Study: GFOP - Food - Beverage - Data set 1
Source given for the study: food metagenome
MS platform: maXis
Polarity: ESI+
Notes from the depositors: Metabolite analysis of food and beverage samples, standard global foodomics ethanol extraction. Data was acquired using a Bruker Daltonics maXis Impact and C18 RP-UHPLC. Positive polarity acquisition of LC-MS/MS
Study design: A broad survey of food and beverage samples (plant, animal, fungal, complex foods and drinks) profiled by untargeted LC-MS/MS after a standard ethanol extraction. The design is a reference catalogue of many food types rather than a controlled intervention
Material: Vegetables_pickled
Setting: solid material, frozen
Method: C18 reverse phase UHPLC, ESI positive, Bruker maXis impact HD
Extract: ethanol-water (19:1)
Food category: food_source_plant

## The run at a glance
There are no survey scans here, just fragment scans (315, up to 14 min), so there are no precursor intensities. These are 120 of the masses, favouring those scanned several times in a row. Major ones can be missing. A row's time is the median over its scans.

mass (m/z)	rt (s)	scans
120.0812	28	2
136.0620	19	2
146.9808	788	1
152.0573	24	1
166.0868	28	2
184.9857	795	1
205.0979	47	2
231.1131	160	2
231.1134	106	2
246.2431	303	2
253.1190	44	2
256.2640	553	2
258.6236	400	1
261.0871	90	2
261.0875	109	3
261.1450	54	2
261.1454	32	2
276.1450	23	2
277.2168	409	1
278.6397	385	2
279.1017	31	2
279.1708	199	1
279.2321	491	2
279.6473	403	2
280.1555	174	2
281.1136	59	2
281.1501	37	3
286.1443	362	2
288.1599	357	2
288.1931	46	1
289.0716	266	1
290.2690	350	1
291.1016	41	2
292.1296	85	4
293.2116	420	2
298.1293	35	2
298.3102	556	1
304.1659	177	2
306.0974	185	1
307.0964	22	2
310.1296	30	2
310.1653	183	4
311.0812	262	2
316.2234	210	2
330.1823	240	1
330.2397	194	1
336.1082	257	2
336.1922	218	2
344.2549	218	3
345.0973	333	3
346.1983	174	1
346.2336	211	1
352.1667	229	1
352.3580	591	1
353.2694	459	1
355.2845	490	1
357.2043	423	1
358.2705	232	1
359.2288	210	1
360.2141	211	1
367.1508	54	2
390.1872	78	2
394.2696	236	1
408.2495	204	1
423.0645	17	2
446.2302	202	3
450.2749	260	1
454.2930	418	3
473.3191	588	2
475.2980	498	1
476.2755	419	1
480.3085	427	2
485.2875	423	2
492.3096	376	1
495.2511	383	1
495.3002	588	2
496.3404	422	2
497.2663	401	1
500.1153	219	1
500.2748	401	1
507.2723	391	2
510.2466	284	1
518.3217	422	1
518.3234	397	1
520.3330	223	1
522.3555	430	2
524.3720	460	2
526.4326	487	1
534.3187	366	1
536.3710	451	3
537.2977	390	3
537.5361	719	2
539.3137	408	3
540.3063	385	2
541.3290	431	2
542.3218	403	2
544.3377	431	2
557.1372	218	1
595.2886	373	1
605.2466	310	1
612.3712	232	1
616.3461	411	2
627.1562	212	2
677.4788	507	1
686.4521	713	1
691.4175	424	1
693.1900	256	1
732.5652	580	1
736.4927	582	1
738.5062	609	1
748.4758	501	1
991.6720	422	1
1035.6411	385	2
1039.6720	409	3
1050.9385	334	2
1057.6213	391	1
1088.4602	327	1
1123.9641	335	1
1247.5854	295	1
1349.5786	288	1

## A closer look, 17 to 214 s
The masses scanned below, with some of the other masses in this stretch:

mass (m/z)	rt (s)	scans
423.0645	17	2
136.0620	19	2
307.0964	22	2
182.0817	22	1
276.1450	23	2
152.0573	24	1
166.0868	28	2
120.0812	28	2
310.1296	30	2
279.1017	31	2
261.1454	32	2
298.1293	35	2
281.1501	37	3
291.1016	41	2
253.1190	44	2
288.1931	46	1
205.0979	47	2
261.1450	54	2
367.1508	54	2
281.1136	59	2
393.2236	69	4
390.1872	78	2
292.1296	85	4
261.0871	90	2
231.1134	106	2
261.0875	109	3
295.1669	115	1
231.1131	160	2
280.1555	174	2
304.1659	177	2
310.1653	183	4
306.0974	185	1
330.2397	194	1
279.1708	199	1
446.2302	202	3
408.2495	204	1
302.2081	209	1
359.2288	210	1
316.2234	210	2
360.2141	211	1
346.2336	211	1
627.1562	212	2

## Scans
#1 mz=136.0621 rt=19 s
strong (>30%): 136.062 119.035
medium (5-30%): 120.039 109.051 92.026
The ion is C5H6N5+. (p = 1.00). Class: Imidazopyrimidines.
Peak assignments:
136.062: C5H6N5+ (precursor)
119.035: C5H3N4+ loss of NH3
109.051: C4H5N4+ loss of HCN

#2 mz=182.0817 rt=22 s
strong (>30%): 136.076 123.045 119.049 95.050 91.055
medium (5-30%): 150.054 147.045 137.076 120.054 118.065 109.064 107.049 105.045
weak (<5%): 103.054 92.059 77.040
[M+H]+ of Tyrosine (C9H11NO3); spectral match. NC(Cc1ccc(O)cc1)C(=O)O. Compound class: Organic acids and derivatives / Carboxylic acids and derivatives.
Peak assignments:
147.045: C9H7O2+ loss of H2O + NH3
136.076: C8H10NO+ tyrosine immonium
123.045: C7H7O2+ loss of C2H5NO
119.049: C8H7O+ loss of CH5NO2
118.065: C8H8N+ loss of CH2O2 + H2O
109.064: C7H9O+ loss of C2H3NO2
107.049: C7H7O+ hydroxybenzyl
103.054: C8H7+ loss of CH5NO3
95.050: C6H7O+ loss of C3H5NO2
91.055: C7H7+ benzyl/tropylium

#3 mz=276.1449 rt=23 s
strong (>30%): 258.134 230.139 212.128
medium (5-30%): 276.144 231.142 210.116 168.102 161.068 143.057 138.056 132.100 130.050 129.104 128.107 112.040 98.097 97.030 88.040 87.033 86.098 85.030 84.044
The ion is C12H22NO6+. (p = 1.00). Class: Carboxylic acids and derivatives.
Peak assignments:
276.144: C12H22NO6+ (precursor)
258.134: C12H20NO5+ loss of H2O
230.139: C11H20NO4+ loss of CH2O2
212.128: C11H18NO3+ loss of CH2O2 + H2O
168.102: C9H14NO2+
138.056: C7H8NO2+
130.050: C5H8NO3+
128.107: C7H14NO+
112.040: C5H6NO2+
98.097: C6H12N+
88.040: C3H6NO2+
84.044: C4H6NO+

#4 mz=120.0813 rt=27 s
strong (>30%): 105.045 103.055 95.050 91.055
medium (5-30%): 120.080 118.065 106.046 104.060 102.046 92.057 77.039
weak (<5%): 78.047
The ion is C8H10N+. May be an in-source fragment. (p = 1.00).
Peak assignments:
120.080: C8H10N+ (precursor)
103.055: C8H7+ loss of NH3
91.055: C7H7+ loss of CH3N
77.039: C6H5+ loss of C2H5N

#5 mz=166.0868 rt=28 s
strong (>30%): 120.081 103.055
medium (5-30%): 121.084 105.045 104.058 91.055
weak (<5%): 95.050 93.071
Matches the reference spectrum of Phenylalanine. Formula C9H11NO2, ion [M+H]+, structure c1cccc(CC(N)C(=O)O)c1. (Carboxylic acids and derivatives).
Peak assignments:
120.081: C8H10N+ phenylalanine immonium
103.055: C8H7+ loss of CH5NO2
95.050: C6H7O+ loss of C3H5NO
93.071: C7H9+ loss of C2H3NO2
91.055: C7H7+ benzyl/tropylium

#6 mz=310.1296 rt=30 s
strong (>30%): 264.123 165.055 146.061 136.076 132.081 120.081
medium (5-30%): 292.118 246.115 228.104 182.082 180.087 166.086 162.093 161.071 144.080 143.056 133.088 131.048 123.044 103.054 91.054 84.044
The ion is C15H20NO6+. (p = 0.99). Class: Carboxylic acids and derivatives.
Peak assignments:
292.118: C15H18NO5+ loss of H2O
264.123: C14H18NO4+ loss of CH2O2
182.082: C9H12NO3+
180.087: C6H14NO5+
166.086: C9H12NO2+
165.055: C9H9O3+
146.061: C9H8NO+
136.076: C8H10NO+
132.081: C9H10N+
123.044: C7H7O2+
120.081: C8H10N+
103.054: C8H7+
91.054: C7H7+
84.044: C4H6NO+

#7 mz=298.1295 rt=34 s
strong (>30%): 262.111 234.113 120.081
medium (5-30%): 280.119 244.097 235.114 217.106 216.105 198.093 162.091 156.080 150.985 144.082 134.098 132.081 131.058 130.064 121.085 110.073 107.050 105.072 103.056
C14H20NO6+; most likely C14H19NO6 as [M+H]+. No structure assigned. (p = 0.98). Class: Carboxylic acids and derivatives.
Chance of each structure for C14H19NO6 [M+H]+:
O=C(O)C(Cc1ccccc1)NCC1(O)OCC(O)C1O 0.28
O=CC(NC(Cc1ccccc1)C(=O)O)C(O)C(O)CO (in silico) 0.05
O=C(O)C(Cc1ccccc1)N=CC(O)C(O)C(O)CO (in silico) 0.03
something else 0.64
Peak assignments:
280.119: C14H18NO5+ loss of H2O
244.097: C14H14NO3+ loss of 3 H2O
234.113: C13H16NO3+ loss of CH2O2 + H2O
144.082: C10H10N+
134.098: C9H12N+
132.081: C9H10N+
120.081: C8H10N+
107.050: C7H7O+

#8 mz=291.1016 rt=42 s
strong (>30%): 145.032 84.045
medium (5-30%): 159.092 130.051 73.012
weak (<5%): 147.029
Level 3: C11H18N2O5S | [M+H]+ | Glutamyl-S-allylcysteine or isomer | C=CCSCC(NC(=O)CCC(N)C(=O)O)C(=O)O. (Organic acids and derivatives / Carboxylic acids and derivatives).
Peak assignments:
145.032: C6H9O2S+
130.051: C5H8NO3+
84.045: C4H6NO+

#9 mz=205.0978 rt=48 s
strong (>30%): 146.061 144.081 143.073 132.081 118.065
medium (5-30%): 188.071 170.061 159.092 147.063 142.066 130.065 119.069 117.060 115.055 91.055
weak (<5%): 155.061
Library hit: Tryptophan; C11H12N2O2; [M+H]+; NC(Cc1c[nH]c2ccccc12)C(=O)O. (Indoles and derivatives).
Peak assignments:
188.071: C11H10NO2+ loss of NH3
170.061: C11H8NO+ loss of H2O + NH3
159.092: C10H11N2+ tryptophan immonium
146.061: C9H8NO+ loss of C2H5NO
144.081: C10H10N+ loss of CH3NO2
143.073: C10H9N+•
142.066: C10H8N+ loss of CH5NO2
132.081: C9H10N+ loss of C2H3NO2
130.065: C9H8N+ indolylmethyl (quinolinium)
118.065: C8H8N+ loss of C3H5NO2
115.055: C9H7+ loss of C2H6N2O2
91.055: C7H7+

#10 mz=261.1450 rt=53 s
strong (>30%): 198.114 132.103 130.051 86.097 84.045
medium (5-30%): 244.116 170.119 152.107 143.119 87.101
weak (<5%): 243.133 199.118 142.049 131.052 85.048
gamma-Glutamylleucine, C11H20N2O5, [M+H]+, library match (level 2). SMILES CC(C)CC(NC(=O)CCC(N)C(=O)O)C(=O)O No standard was run, so an isomer is possible. Belongs to Carboxylic acids and derivatives.
Peak assignments:
198.114: C10H16NO3+ loss of CH5NO2
152.107: C9H14NO+
132.103: C6H14NO2+
130.051: C5H8NO3+
86.097: C5H12N+
84.045: C4H6NO+

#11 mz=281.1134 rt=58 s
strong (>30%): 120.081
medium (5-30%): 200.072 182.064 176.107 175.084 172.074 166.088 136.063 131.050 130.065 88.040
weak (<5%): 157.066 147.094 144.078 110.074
Level 3: C13H16N2O5 | [M+H]+ | Asp-Phe or isomer | NC(CC(=O)O)C(=O)NC(Cc1ccccc1)C(=O)O. Belongs to Carboxylic acids and derivatives.
Peak assignments:
200.072: C12H10NO2+
166.088: C9H12NO2+
157.066: C11H9O+
131.050: C9H7O+
130.065: C9H8N+
120.081: C8H10N+
88.040: C3H6NO2+

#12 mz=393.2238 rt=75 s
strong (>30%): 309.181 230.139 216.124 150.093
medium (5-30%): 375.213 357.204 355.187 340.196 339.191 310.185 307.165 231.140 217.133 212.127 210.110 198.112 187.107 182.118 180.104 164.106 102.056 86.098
C17H33N2O8+; most likely C17H32N2O8 as [M+H]+. No structure assigned. (p = 0.95). Class: Carboxylic acids and derivatives.
Peak assignments:
375.213: C17H31N2O7+ loss of H2O
357.204: C17H29N2O6+ loss of 2 H2O
339.191: C17H27N2O5+ loss of 3 H2O
309.181: C16H25N2O4+
307.165: C16H23N2O4+
230.139: C11H20NO4+
216.124: C10H18NO4+
182.118: C10H16NO2+
102.056: C4H8NO2+
86.098: C5H12N+

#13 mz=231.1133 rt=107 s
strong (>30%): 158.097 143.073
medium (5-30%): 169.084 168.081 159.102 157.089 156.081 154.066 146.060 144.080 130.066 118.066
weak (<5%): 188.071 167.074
[M+H]+, C13H14N2O2, CC1NC(C(=O)O)Cc2c1[nH]c1ccccc21, Tetrahydroharman-3-carboxylic acid [level 2]. Belongs to Harmala alkaloids.
Peak assignments:
188.071: C11H10NO2+ loss of C2H5N
168.081: C12H10N+ loss of CH5NO2
158.097: C11H12N+ loss of C2H3NO2
157.089: C11H11N+•
156.081: C11H10N+ loss of C2H5NO2
154.066: C11H8N+ loss of C2H7NO2
146.060: C9H8NO+ loss of C4H7NO
143.073: C10H9N+•
130.066: C9H8N+ indolylmethyl (quinolinium)
118.066: C8H8N+

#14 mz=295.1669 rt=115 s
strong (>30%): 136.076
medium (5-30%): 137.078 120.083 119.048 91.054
[M+H]+ of C15H22N2O4: H-Tyr-Leu-OH, CC(C)CC(NC(=O)C(N)Cc1ccc(O)cc1)C(=O)O, or an isomer much like it. (p = 0.95). Class: Carboxylic acids and derivatives.
Chance of each structure for C15H22N2O4 [M+H]+:
H-Tyr-Leu-OH, CC(C)CC(NC(=O)C(N)Cc1ccc(O)cc1)C(=O)O 0.41
H-Tyr-Ile-OH, CCC(C)C(NC(=O)C(N)Cc1ccc(O)cc1)C(=O)O 0.09
something else 0.50
Peak assignments:
136.076: C8H10NO+
91.054: C7H7+

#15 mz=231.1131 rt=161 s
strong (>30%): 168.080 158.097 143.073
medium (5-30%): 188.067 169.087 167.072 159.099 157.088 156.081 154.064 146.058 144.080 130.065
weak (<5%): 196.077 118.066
Level 2: Tetrahydroharman-3-carboxylic acid | C13H14N2O2 | [M+H]+ | CC1NC(C(=O)O)Cc2c1[nH]c1ccccc21. Compound class: Harmala alkaloids.
Peak assignments:
168.080: C12H10N+ loss of CH5NO2
158.097: C11H12N+ loss of C2H3NO2
156.081: C11H10N+ loss of C2H5NO2
143.073: C10H9N+•
130.065: C9H8N+ indolylmethyl (quinolinium)
118.066: C8H8N+

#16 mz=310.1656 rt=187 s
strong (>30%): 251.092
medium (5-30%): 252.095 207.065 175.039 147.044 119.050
Putatively Sinapine (C16H24NO5, [M]+): COc1cc(C=CC(=O)OCC[N+](C)(C)C)cc(OC)c1O. Class: Cinnamic acids and derivatives.
Peak assignments:
251.092: C13H15O5+ loss of C3H9N
207.065: C11H11O4+
147.044: C9H7O2+ coumaroyl acylium
119.050: C8H7O+

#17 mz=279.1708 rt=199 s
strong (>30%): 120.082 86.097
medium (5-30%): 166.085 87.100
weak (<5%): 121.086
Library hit: H-Leu-Phe-OH; C15H22N2O3; [M+H]+; CC(C)CC(N)C(=O)NC(Cc1ccccc1)C(=O)O. Regioisomers cannot be ruled out by MS2. Compound class: Organic acids and derivatives / Carboxylic acids and derivatives.
Peak assignments:
120.082: C8H10N+
86.097: C5H12N+

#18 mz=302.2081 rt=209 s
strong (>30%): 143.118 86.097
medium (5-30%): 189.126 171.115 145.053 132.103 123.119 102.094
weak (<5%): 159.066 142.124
C14H28N3O4+; most likely C14H27N3O4 as [M+H]+. No structure assigned. (p = 0.97).
Chance of each structure for C14H27N3O4 [M+H]+:
Gly-Ile-Ile, CCC(C)C(NC(=O)C(NC(=O)CN)C(C)CC)C(=O)O 0.17
Gly-Leu-Ile, CCC(C)C(NC(=O)C(CC(C)C)NC(=O)CN)C(=O)O 0.05
Gly-Ile-Leu, CCC(C)C(NC(=O)CN)C(=O)NC(CC(C)C)C(=O)O 0.04
something else 0.74
Peak assignments:
159.066: C7H11O4+
143.118: C7H15N2O+
142.124: C8H16NO+
132.103: C6H14NO2+
86.097: C5H12N+

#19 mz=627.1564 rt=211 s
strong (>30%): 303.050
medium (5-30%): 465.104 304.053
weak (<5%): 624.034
The ion is C27H31O17+. (p = 0.99). Class: Flavonoids.
Chance of each structure:
Delphinidin 3,5-diglucoside, OCC1OC(Oc2cc3c(OC4OC(CO)C(O)C(O)C4O)cc(O)cc3[o+]c2-c2cc(O)c(O)c(O)c2)C(O)C(O)C1O as [M]+ 0.18
q-Gal-glu, O=c1c(OC2OC(CO)C(O)C(O)C2O)c(-c2ccc(O)c(O)c2)oc2cc(OC3OC(CO)C(O)C(O)C3O)cc(O)c12 as [M+H]+ 0.08
something else 0.74
Peak assignments:
465.104: C21H21O12+
303.050: C15H11O7+

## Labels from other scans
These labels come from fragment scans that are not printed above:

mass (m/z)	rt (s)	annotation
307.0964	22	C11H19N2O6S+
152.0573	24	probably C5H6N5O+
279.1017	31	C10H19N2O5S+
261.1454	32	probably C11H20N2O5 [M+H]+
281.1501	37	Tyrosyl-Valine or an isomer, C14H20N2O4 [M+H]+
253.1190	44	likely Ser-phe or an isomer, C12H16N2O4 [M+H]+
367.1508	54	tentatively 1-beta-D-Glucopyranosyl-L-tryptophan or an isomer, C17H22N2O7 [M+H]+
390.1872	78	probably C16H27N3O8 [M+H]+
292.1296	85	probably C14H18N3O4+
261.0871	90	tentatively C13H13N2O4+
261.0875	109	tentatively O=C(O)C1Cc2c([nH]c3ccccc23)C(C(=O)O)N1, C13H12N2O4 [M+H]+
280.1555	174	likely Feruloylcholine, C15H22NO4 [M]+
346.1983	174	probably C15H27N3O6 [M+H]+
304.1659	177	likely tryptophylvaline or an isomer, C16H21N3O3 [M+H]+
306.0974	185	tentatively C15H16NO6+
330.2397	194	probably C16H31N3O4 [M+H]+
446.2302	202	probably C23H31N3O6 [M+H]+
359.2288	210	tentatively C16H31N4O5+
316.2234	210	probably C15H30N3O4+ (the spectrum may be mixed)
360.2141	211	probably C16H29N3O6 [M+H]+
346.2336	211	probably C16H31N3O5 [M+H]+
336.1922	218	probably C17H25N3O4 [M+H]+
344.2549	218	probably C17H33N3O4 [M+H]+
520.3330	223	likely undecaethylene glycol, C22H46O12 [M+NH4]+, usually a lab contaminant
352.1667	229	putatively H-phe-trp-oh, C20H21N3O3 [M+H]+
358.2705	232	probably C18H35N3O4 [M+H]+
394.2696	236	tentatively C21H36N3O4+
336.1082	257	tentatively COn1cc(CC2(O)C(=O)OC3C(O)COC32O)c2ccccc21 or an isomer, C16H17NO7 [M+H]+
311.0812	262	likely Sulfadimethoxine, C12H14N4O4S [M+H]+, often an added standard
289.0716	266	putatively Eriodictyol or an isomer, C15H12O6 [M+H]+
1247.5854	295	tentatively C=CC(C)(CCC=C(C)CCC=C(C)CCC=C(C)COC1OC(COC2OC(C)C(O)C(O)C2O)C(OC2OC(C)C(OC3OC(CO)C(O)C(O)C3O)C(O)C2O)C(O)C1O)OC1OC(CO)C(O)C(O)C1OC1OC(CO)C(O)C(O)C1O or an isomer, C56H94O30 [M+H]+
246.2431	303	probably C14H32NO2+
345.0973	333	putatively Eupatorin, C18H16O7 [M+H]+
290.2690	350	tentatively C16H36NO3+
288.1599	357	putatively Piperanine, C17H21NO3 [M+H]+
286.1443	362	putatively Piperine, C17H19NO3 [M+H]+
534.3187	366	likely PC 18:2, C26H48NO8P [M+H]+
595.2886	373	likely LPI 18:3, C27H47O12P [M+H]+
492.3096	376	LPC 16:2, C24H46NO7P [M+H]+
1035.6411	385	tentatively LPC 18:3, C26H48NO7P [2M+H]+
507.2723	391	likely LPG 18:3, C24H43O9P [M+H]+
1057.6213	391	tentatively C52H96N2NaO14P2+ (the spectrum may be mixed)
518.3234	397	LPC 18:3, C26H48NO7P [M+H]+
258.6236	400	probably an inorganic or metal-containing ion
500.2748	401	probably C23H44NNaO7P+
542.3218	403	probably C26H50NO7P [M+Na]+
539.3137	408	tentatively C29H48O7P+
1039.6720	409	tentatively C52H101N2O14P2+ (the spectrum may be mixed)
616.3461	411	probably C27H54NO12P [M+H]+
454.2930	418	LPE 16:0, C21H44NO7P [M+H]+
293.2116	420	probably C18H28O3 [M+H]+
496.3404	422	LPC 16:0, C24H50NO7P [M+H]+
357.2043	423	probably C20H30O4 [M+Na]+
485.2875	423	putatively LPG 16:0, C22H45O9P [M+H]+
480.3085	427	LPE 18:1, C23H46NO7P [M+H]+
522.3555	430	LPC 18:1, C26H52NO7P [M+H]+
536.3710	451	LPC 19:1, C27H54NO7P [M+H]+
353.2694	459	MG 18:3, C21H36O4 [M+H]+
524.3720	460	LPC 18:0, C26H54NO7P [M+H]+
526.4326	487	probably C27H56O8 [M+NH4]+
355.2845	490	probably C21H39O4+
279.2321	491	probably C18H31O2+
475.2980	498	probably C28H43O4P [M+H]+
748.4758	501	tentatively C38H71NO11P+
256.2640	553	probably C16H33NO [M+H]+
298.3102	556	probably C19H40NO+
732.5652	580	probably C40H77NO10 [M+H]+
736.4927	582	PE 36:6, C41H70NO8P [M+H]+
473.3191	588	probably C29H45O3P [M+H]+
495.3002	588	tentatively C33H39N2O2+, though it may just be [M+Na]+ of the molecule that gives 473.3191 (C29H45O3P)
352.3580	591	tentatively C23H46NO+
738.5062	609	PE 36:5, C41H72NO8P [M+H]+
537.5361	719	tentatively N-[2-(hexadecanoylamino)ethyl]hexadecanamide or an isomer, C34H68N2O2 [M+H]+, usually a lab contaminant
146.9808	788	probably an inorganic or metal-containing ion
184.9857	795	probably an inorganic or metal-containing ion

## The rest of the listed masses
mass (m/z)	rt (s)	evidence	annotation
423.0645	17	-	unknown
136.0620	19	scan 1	C5H6N5+
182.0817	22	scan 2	putatively Tyrosine, C9H11NO3 [M+H]+
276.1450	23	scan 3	C12H22NO6+
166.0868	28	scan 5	putatively Phenylalanine, C9H11NO2 [M+H]+
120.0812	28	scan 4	C8H10N+
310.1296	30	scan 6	C15H20NO6+
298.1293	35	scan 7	probably C14H19NO6 [M+H]+
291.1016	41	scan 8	tentatively Glutamyl-S-allylcysteine or an isomer, C11H18N2O5S [M+H]+
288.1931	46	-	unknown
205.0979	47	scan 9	putatively Tryptophan, C11H12N2O2 [M+H]+
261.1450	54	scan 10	putatively gamma-Glutamylleucine or an isomer, C11H20N2O5 [M+H]+
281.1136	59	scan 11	tentatively Asp-Phe or an isomer, C13H16N2O5 [M+H]+
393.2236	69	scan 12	probably C17H32N2O8 [M+H]+
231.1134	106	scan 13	putatively Tetrahydroharman-3-carboxylic acid, C13H14N2O2 [M+H]+
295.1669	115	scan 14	H-Tyr-Leu-OH or an isomer, C15H22N2O4 [M+H]+
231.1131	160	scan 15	putatively Tetrahydroharman-3-carboxylic acid, C13H14N2O2 [M+H]+
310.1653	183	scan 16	putatively Sinapine, C16H24NO5 [M]+
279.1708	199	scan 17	putatively H-Leu-Phe-OH or an isomer, C15H22N2O3 [M+H]+
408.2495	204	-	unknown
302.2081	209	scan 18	probably C14H27N3O4 [M+H]+
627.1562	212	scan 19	C27H31O17+
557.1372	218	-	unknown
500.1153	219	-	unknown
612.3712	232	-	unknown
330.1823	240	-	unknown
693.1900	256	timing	probably [2M+Na]+ of the molecule that gives 336.1082 (tentatively COn1cc(CC2(O)C(=O)OC3C(O)COC32O)c2ccccc21 or an isomer)
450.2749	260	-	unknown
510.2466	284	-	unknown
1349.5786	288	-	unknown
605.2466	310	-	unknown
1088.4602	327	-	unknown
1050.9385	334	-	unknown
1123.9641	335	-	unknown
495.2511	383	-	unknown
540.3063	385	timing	probably [M+Na]+ of the molecule that gives 1035.6411 (tentatively LPC 18:3)
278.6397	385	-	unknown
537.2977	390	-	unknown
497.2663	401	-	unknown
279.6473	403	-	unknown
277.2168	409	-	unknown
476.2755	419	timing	probably [M+Na]+ of the molecule that gives 454.2930 (LPE 16:0)
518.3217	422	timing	probably [M+Na]+ of the molecule that gives 496.3404 (LPC 16:0)
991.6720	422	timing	probably [2M+H]+ of the molecule that gives 496.3404 (LPC 16:0)
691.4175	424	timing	probably [2M+Na]+ of the molecule that gives 357.2043 (C20H30O4)
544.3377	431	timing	probably [M+Na]+ of the molecule that gives 522.3555 (LPC 18:1)
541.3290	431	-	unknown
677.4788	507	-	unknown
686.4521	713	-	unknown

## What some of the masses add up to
- At 257 s, 2 masses probably come from one molecule, tentatively COn1cc(CC2(O)C(=O)OC3C(O)COC32O)c2ccccc21 or an isomer (C16H17NO7): 336.1082 [M+H]+ and 693.1900 [2M+Na]+.
- At 385 s, 2 masses probably come from one molecule, tentatively LPC 18:3 (C26H48NO7P): 1035.6411 [2M+H]+ and 540.3063 [M+Na]+.
- At 418 s, 2 masses probably come from one molecule, LPE 16:0 (C21H44NO7P): 454.2930 [M+H]+ and 476.2755 [M+Na]+.
- At 422 s, 3 masses probably come from one molecule, LPC 16:0 (C24H50NO7P): 496.3404 [M+H]+, 518.3217 [M+Na]+ and 991.6720 [2M+H]+.
- At 423 s, 2 masses probably come from one molecule, C20H30O4: 357.2043 [M+Na]+ and 691.4175 [2M+Na]+.
- At 430 s, 2 masses probably come from one molecule, LPC 18:1 (C26H52NO7P): 522.3555 [M+H]+ and 544.3377 [M+Na]+.